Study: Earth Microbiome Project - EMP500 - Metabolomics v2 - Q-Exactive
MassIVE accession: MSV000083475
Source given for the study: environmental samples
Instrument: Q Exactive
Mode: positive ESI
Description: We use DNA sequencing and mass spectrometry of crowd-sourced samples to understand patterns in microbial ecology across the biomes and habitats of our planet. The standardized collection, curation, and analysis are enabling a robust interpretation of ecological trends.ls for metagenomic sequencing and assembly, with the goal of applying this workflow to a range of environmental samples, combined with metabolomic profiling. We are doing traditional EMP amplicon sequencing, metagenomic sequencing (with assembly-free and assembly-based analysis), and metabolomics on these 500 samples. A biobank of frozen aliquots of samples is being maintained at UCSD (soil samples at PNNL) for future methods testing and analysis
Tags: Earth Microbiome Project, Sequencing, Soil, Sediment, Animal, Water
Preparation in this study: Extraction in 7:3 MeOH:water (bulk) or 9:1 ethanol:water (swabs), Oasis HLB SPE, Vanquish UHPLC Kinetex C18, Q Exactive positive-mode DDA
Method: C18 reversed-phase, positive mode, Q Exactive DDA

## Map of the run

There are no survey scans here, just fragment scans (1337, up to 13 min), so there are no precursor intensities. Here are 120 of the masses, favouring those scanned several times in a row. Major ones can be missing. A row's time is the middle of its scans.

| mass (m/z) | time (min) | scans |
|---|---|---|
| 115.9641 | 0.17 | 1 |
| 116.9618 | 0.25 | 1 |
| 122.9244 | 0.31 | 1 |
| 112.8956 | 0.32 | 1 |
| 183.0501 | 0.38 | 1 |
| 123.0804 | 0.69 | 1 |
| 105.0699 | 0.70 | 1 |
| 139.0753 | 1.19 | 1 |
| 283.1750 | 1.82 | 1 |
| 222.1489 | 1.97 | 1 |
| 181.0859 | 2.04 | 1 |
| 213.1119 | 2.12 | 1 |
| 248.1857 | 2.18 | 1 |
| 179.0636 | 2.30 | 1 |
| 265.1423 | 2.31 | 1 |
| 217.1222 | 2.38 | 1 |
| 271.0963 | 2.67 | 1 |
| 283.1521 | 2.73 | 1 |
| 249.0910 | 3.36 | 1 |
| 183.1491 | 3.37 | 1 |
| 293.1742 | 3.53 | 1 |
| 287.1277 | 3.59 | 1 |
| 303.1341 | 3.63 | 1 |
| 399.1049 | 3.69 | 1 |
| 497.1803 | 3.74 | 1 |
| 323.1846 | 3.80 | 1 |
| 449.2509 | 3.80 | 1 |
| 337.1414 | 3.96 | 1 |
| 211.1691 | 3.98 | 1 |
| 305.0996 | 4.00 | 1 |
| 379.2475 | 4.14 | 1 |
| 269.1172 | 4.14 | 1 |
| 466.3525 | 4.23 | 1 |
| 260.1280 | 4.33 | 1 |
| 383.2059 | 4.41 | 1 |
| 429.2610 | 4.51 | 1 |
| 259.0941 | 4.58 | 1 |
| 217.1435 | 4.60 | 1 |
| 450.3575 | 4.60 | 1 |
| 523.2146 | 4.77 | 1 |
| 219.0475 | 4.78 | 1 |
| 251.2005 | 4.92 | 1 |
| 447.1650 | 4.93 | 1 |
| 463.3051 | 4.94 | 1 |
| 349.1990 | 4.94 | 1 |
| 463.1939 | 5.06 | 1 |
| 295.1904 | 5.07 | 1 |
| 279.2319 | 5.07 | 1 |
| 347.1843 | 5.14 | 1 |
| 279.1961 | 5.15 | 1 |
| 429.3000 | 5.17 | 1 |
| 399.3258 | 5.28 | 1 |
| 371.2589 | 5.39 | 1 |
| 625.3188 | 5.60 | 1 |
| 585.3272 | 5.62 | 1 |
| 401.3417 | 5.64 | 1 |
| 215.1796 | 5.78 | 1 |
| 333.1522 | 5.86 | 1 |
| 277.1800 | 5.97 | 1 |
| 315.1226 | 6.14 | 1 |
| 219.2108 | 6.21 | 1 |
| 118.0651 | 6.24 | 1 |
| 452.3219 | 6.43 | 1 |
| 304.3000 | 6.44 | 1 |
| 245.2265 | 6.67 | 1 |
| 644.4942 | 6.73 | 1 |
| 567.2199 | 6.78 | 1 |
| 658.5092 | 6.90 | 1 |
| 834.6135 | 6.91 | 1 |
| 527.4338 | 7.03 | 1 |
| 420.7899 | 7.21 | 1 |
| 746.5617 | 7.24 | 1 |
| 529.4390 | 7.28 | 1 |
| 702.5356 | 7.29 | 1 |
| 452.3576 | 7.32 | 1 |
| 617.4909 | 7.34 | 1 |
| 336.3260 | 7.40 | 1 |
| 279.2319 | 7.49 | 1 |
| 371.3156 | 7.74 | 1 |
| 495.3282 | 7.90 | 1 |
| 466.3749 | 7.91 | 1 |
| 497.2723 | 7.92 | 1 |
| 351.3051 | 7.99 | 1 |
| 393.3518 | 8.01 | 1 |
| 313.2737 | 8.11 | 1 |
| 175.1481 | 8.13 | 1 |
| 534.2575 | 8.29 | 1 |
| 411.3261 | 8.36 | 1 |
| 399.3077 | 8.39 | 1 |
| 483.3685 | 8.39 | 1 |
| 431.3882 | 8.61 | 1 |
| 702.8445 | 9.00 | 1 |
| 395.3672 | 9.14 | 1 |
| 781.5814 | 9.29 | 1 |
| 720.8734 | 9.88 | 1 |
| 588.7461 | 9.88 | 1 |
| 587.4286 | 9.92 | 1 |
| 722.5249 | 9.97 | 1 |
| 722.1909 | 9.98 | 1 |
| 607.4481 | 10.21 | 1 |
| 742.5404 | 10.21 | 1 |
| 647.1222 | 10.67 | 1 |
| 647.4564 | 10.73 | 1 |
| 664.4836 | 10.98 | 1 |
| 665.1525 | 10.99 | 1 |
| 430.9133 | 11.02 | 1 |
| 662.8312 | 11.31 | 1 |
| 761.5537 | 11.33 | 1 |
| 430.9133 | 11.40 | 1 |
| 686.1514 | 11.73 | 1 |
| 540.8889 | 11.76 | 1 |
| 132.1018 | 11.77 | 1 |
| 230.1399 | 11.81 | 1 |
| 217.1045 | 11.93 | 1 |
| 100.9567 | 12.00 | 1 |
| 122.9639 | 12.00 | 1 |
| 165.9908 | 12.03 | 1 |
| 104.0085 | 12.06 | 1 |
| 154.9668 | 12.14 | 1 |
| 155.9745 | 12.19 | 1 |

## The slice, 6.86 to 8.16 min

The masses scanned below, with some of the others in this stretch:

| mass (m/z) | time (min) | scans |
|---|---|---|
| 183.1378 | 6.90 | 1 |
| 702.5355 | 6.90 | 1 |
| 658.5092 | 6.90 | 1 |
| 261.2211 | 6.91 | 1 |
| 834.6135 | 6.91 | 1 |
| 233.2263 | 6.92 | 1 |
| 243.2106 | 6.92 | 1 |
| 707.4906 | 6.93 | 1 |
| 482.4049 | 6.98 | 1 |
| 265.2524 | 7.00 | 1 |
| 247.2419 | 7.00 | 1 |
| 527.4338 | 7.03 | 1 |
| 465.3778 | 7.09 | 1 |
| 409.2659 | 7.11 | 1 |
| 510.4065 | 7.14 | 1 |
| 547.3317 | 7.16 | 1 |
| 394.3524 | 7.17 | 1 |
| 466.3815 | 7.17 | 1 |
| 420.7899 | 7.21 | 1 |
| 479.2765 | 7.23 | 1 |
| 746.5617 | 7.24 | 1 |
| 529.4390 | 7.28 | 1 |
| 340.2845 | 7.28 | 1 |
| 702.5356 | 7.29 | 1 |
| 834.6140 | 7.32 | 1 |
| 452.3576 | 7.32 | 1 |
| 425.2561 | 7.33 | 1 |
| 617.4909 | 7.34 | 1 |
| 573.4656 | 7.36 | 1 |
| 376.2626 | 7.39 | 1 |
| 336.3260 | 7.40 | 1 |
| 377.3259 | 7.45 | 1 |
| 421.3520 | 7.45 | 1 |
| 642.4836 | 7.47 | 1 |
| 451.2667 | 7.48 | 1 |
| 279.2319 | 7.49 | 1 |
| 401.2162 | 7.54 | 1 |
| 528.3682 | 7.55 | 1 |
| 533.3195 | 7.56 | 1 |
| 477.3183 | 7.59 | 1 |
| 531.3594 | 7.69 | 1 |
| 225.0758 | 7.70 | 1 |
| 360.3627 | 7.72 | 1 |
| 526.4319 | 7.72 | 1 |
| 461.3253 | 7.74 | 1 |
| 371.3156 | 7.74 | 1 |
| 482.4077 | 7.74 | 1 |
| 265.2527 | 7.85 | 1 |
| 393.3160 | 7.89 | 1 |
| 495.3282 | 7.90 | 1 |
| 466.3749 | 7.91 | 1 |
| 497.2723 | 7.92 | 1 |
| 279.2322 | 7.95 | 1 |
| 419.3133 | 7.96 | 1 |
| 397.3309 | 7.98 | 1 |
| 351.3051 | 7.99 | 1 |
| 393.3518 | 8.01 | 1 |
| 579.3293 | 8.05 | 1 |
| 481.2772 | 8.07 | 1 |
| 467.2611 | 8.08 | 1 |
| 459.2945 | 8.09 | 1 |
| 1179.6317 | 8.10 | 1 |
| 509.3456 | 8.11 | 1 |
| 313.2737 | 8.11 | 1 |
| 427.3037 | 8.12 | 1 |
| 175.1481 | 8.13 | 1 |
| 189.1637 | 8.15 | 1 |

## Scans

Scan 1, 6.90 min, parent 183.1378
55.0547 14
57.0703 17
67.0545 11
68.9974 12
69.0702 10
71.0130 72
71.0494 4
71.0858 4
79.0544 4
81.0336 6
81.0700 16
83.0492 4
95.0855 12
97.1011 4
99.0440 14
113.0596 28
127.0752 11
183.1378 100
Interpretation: Peaks explained: 113.0596 C6H9O2+, 71.0130 C3H3O2+. Ion formula C11H19O2+; adduct and structure open. (p = 1.00)

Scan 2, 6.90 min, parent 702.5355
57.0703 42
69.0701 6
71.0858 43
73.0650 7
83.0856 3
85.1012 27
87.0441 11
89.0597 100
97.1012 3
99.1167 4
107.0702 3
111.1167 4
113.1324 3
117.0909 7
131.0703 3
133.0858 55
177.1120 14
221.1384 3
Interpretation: Assigned product ions: 133.0858 C6H13O3+, 89.0597 C4H9O2+, 71.0858 C5H11+. Likely formula C35H72O12 ([M+NH4]+, ion C35H76NO12+). (p = 0.96) Likely class: Organooxygen compounds.

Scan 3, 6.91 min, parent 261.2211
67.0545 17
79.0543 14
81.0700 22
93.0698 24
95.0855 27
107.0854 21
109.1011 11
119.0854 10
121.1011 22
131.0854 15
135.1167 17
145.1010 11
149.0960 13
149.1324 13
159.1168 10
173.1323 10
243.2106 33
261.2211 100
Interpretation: Mass differences fit H2O to 243.2106. Fragment formulas: 243.2106 C18H27+, 95.0855 C7H11+, 93.0698 C7H9+, 81.0700 C6H9+. A weak lead: FA 18:3, C18H30O2, [M+H-H2O]+. (p = 0.53)

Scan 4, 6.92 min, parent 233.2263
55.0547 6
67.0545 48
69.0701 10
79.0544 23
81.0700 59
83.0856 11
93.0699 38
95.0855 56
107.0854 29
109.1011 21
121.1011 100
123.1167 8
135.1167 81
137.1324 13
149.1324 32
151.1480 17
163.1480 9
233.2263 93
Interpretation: Assigned ions: 135.1167 C10H15+, 121.1011 C9H13+, 95.0855 C7H11+, 81.0700 C6H9+. Ion formula C17H29+; adduct and structure open. (p = 1.00)

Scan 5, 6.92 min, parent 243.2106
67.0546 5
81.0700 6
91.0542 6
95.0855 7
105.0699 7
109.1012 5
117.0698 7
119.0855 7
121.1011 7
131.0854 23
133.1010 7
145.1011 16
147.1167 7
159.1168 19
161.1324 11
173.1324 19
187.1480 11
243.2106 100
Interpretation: Comes out with scan 3, and together they fit one molecule, C18H30O2, as [M+H-H2O]+ there and [M+H-2H2O]+ here. That would make the ion C18H27+.

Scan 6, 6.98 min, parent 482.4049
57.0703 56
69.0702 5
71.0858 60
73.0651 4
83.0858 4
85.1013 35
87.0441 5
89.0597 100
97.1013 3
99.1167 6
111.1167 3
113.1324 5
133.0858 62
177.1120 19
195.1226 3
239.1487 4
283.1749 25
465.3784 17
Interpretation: Assigned ions: 85.1013 C6H13+, 71.0858 C5H11+, 57.0703 C4H9+. Likely formula C25H52O7 ([M+NH4]+, ion C25H56NO7+). (p = 0.92)

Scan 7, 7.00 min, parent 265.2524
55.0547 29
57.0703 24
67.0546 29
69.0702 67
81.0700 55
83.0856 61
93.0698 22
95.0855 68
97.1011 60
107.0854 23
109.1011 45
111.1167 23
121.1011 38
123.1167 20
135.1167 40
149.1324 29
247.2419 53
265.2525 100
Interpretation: Fragments: 95.0855 C7H11+, 69.0702 C5H9+. Ion formula C18H33O+; adduct and structure open. (p = 1.00)

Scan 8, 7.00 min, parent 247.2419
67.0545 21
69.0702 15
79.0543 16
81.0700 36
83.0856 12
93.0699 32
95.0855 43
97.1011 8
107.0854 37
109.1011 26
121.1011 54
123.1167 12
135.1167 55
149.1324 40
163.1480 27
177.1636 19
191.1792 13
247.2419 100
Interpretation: Peaks explained: 149.1324 C11H17+, 135.1167 C10H15+, 121.1011 C9H13+, 95.0855 C7H11+. Ion formula C18H31+; adduct and structure open. (p = 1.00)

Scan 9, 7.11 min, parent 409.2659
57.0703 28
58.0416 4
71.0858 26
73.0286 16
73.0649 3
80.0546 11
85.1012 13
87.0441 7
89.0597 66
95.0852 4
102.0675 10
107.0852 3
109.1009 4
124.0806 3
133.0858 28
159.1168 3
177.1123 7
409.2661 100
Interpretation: Small ions: 133.0858 C6H13O3+, 89.0597 C4H9O2+, 73.0286 C3H5O2+, 71.0858 C5H11+, 57.0703 C4H9+. Commonly read as 133.0858 (polyethylene glycol unit), 89.0597 (polyethylene glycol unit), though other structures fit. Formula: undetermined. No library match.

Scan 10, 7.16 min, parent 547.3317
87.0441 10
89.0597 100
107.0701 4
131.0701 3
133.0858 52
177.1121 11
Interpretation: Assigned ions: 177.1121 C8H17O4+, 133.0858 C6H13O3+, 89.0597 C4H9O2+. Likely dodecaethylene glycol, OCCOCCOCCOCCOCCOCCOCCOCCOCCOCCOCCOCCO or a close isomer (C24H50O13, [M+H]+). (p = 0.82).
Structure candidates for C24H50O13 [M+H]+, most likely first:
42% dodecaethylene glycol, OCCOCCOCCOCCOCCOCCOCCOCCOCCOCCOCCOCCO
58% other

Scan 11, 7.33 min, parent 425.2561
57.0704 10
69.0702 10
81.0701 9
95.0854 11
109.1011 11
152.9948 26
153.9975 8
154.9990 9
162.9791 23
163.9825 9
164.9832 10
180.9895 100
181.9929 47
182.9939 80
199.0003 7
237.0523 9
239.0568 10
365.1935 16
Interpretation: Small ions: 109.1011 C8H13+, 95.0854 C7H11+, 81.0701 C6H9+, 69.0702 C5H9+, 57.0704 C4H9+. Formula: undetermined. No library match.

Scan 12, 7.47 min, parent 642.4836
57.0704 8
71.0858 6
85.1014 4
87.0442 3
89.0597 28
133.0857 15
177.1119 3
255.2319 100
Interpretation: Small ions: 133.0857 C6H13O3+, 89.0597 C4H9O2+, 71.0858 C5H11+, 57.0704 C4H9+. Commonly read as 133.0857 (polyethylene glycol unit), 89.0597 (polyethylene glycol unit), though other structures fit. Formula: undetermined. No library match.

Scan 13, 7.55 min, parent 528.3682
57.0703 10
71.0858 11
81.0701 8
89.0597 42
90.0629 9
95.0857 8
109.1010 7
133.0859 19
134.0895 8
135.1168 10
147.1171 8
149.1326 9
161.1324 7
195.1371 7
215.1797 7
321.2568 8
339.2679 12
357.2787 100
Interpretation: Fragment formulas: 357.2787 C24H37O2+, 339.2679 C24H35O+. Likely formula C32H46O5 ([M+NH4]+, ion C32H50NO5+). (p = 0.85)

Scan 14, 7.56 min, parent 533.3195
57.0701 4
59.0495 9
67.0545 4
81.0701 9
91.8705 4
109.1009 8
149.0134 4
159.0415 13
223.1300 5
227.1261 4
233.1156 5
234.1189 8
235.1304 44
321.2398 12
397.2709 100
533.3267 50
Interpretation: Small ions: 109.1009 C8H13+, 81.0701 C6H9+, 59.0495 C3H7O+. Formula: undetermined. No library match.

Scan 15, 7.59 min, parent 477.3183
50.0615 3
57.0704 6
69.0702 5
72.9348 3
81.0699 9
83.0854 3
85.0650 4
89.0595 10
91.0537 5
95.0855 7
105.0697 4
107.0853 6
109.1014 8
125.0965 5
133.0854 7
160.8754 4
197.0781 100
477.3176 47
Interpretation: Assigned ions: 197.0781 C8H14NaO4+, 109.1014 C8H13+, 81.0699 C6H9+. Best ion formula, uncertain: C26H46NaO6+. (p = 0.68)

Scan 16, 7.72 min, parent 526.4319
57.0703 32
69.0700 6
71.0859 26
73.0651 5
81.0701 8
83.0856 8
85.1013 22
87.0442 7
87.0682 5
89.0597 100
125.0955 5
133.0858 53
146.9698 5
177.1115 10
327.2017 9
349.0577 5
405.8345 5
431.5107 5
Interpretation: Peaks explained: 85.1013 C6H13+, 71.0859 C5H11+, 57.0703 C4H9+. Tentatively CCCCCCCCCCCCCOCCOCCOCCOCCOCCOCCOCCO or a related isomer (C27H56O8, [M+NH4]+). (p = 0.68) Likely class: Organooxygen compounds.

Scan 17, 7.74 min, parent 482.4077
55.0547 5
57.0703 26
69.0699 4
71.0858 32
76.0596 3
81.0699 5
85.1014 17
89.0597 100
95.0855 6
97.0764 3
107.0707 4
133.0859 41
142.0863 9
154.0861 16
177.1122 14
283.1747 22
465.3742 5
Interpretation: Small ions: 133.0859 C6H13O3+, 89.0597 C4H9O2+, 85.1014 C6H13+, 71.0858 C5H11+, 57.0703 C4H9+. Commonly read as 133.0859 (polyethylene glycol unit), 89.0597 (polyethylene glycol unit), though other structures fit. Formula: undetermined. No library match.

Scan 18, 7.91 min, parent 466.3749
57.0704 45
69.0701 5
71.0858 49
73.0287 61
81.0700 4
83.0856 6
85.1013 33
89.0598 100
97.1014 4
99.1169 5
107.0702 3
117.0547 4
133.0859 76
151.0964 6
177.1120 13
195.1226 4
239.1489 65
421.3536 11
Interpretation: Mass differences fit CH3NO to 421.3536. Likely formula C24H48O7 ([M+NH4]+, ion C24H52NO7+). A better scan would help confirm this. (p = 0.81).
Structure candidates for C24H48O7 [M+NH4]+, most likely first:
5% CCCCCCCCCCCCCC(=O)OCCOCCOCCOCCOCCO
5% CCCCCCCCCCCCCOCCOCCOCCOCCOCCOC=O (in silico)
3% CCCCCCCCCCCCOCCOCCOCCOCCOCCOC(C)=O
87% other

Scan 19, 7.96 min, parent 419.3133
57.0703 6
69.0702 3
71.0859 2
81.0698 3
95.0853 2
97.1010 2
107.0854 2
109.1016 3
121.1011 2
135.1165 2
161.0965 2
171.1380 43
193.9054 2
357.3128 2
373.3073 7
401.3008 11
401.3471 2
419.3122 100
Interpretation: Mass differences fit CH2O2 to 373.3073. Likely formula C24H44O4 ([M+Na]+, ion C24H44NaO4+). A better scan would help confirm this. (p = 0.79)

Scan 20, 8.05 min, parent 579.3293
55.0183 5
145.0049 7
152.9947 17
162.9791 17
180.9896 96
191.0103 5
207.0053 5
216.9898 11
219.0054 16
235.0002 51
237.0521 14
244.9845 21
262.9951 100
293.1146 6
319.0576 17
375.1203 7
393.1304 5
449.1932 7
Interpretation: Best ion formula, uncertain: C28H52O10P+. (p = 0.67)

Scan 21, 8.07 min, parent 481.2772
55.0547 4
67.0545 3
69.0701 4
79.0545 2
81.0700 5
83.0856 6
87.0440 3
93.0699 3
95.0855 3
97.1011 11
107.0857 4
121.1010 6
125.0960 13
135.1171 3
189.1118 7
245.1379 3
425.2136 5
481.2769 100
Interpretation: Mass differences fit C4H8 to 425.2136. Likely formula C24H42O8 ([M+Na]+, ion C24H42NaO8+). Another ion of the same compound would help confirm this. (p = 0.90)

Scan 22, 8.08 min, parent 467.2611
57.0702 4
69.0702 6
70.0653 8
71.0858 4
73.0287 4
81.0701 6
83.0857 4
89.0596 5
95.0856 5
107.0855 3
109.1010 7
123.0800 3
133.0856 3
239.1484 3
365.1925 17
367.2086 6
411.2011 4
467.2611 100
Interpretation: Small ions: 109.1010 C8H13+, 89.0596 C4H9O2+, 81.0701 C6H9+, 70.0653 C4H8N+, 69.0702 C5H9+. Commonly read as 89.0596 (polyethylene glycol unit), 70.0653 (proline immonium), though other structures fit. Formula: undetermined. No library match.

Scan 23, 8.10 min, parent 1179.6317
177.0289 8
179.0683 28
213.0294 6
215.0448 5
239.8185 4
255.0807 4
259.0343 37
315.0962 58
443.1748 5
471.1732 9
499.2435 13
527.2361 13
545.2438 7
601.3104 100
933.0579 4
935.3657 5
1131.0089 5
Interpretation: Likely formula C28H51O10P ([2M+Na]+, ion C56H102NaO20P2+). Another ion of the same compound would help confirm this. (p = 0.79)

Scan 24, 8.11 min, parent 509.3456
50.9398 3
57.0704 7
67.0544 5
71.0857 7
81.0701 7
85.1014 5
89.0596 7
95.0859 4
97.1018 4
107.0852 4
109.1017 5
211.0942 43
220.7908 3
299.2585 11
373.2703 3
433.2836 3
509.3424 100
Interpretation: Best ion formula, uncertain: C27H50NaO7+. A better scan would help confirm this. (p = 0.73)

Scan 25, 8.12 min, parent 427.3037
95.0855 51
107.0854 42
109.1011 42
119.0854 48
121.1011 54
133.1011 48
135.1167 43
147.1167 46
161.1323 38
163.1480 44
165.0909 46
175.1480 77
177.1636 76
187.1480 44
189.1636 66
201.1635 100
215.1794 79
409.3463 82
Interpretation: Small ions: 165.0909 C10H13O2+, 133.1011 C10H13+, 121.1011 C9H13+, 119.0854 C9H11+, 95.0855 C7H11+. Formula: undetermined. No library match.

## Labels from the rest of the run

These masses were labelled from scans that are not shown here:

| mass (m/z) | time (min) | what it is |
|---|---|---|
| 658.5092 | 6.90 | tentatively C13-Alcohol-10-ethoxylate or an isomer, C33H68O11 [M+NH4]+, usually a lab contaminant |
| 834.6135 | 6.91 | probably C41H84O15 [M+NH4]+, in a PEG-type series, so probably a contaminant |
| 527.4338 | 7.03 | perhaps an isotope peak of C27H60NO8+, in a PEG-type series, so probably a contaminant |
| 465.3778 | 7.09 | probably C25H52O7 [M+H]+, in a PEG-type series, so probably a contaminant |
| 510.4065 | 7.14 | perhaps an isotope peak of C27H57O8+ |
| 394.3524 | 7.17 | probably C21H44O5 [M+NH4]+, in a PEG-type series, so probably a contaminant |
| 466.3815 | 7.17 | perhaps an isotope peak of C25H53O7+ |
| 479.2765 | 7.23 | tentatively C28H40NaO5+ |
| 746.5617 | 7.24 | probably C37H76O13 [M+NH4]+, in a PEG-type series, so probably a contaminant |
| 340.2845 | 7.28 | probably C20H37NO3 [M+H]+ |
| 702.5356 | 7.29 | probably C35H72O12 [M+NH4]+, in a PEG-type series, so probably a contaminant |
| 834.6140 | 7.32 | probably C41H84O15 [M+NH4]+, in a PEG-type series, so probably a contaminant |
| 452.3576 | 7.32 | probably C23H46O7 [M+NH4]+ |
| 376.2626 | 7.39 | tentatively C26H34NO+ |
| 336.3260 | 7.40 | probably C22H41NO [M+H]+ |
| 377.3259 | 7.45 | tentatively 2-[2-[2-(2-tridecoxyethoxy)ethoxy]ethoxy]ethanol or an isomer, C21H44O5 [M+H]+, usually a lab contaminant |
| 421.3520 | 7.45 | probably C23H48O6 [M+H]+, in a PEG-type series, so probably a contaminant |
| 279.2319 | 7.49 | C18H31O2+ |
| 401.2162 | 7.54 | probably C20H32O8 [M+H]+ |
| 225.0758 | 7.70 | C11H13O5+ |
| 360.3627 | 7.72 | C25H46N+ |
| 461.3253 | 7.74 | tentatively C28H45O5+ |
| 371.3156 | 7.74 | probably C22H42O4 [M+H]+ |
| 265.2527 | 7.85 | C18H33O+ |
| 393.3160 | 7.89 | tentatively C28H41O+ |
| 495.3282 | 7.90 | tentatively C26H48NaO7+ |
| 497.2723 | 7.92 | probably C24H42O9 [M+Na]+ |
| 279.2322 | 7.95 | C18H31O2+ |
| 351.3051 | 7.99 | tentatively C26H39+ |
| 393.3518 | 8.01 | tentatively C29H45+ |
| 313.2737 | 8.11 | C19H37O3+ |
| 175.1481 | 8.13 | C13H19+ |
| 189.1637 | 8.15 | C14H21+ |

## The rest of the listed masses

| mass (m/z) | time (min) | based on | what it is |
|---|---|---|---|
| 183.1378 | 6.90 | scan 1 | C11H19O2+ |
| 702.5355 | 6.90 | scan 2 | probably C35H72O12 [M+NH4]+, in a PEG-type series, so probably a contaminant |
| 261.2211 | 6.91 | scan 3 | tentatively FA 18:3, C18H30O2 [M+H-H2O]+ |
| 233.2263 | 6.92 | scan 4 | C17H29+ |
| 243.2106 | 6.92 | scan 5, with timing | probably [M+H-2H2O]+ of the molecule that gives 261.2211 (tentatively FA 18:3) |
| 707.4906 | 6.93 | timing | probably [M+Na]+ of the molecule that gives 702.5355 (C35H72O12), in a PEG-type series, so probably a contaminant |
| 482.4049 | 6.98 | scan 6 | probably C25H52O7 [M+NH4]+, in a PEG-type series, so probably a contaminant |
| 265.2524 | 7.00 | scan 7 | C18H33O+ |
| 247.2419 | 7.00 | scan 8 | C18H31+ |
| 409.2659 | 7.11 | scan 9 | not assigned |
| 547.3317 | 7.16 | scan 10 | likely dodecaethylene glycol or an isomer, C24H50O13 [M+H]+, usually a lab contaminant |
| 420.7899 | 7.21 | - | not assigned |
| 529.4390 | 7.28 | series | probably an ethoxylated polymer, one of a series 44.026 Da apart in neutral mass |
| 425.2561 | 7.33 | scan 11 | not assigned |
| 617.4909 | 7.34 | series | probably an ethoxylated polymer, one of a series 44.026 Da apart in neutral mass |
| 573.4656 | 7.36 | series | probably an ethoxylated polymer, one of a series 44.026 Da apart in neutral mass |
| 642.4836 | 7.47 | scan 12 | not assigned |
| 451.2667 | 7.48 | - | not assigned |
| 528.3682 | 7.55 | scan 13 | probably C32H46O5 [M+NH4]+ |
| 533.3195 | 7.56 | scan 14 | not assigned |
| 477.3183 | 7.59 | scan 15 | tentatively C26H46NaO6+ |
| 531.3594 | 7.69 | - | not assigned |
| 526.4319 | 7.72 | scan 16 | tentatively CCCCCCCCCCCCCOCCOCCOCCOCCOCCOCCOCCO or an isomer, C27H56O8 [M+NH4]+, usually a lab contaminant |
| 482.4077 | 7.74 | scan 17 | not assigned |
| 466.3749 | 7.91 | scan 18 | probably C24H48O7 [M+NH4]+ |
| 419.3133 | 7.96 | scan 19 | probably C24H44O4 [M+Na]+ |
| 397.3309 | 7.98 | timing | probably [M+H]+ of the molecule that gives 419.3133 (C24H44O4) |
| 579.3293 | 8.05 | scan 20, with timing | probably [M+H]+ of the molecule that gives 1179.6317 (C28H51O10P) |
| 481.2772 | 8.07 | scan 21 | probably C24H42O8 [M+Na]+ |
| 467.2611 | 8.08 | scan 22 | not assigned |
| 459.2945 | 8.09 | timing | probably [M+H]+ of the molecule that gives 481.2772 (C24H42O8) |
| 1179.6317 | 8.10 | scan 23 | probably C28H51O10P [2M+Na]+ |
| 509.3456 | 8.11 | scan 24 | tentatively C27H50NaO7+ |
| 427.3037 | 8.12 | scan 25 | not assigned |

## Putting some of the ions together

- At 6.90 min, 2 masses probably come from one molecule, C35H72O12, in a PEG-type series, so probably a contaminant: 702.5355 [M+NH4]+ and 707.4906 [M+Na]+.
- At 6.91 min, 2 masses probably come from one molecule, tentatively FA 18:3 (C18H30O2): 261.2211 [M+H-H2O]+ and 243.2106 [M+H-2H2O]+.
- At 7.96 min, 2 masses probably come from one molecule, C24H44O4: 419.3133 [M+Na]+ and 397.3309 [M+H]+.
- At 8.07 min, 2 masses probably come from one molecule, C24H42O8: 481.2772 [M+Na]+ and 459.2945 [M+H]+.
- At 8.10 min, 2 masses probably come from one molecule, C28H51O10P: 1179.6317 [2M+Na]+ and 579.3293 [M+H]+.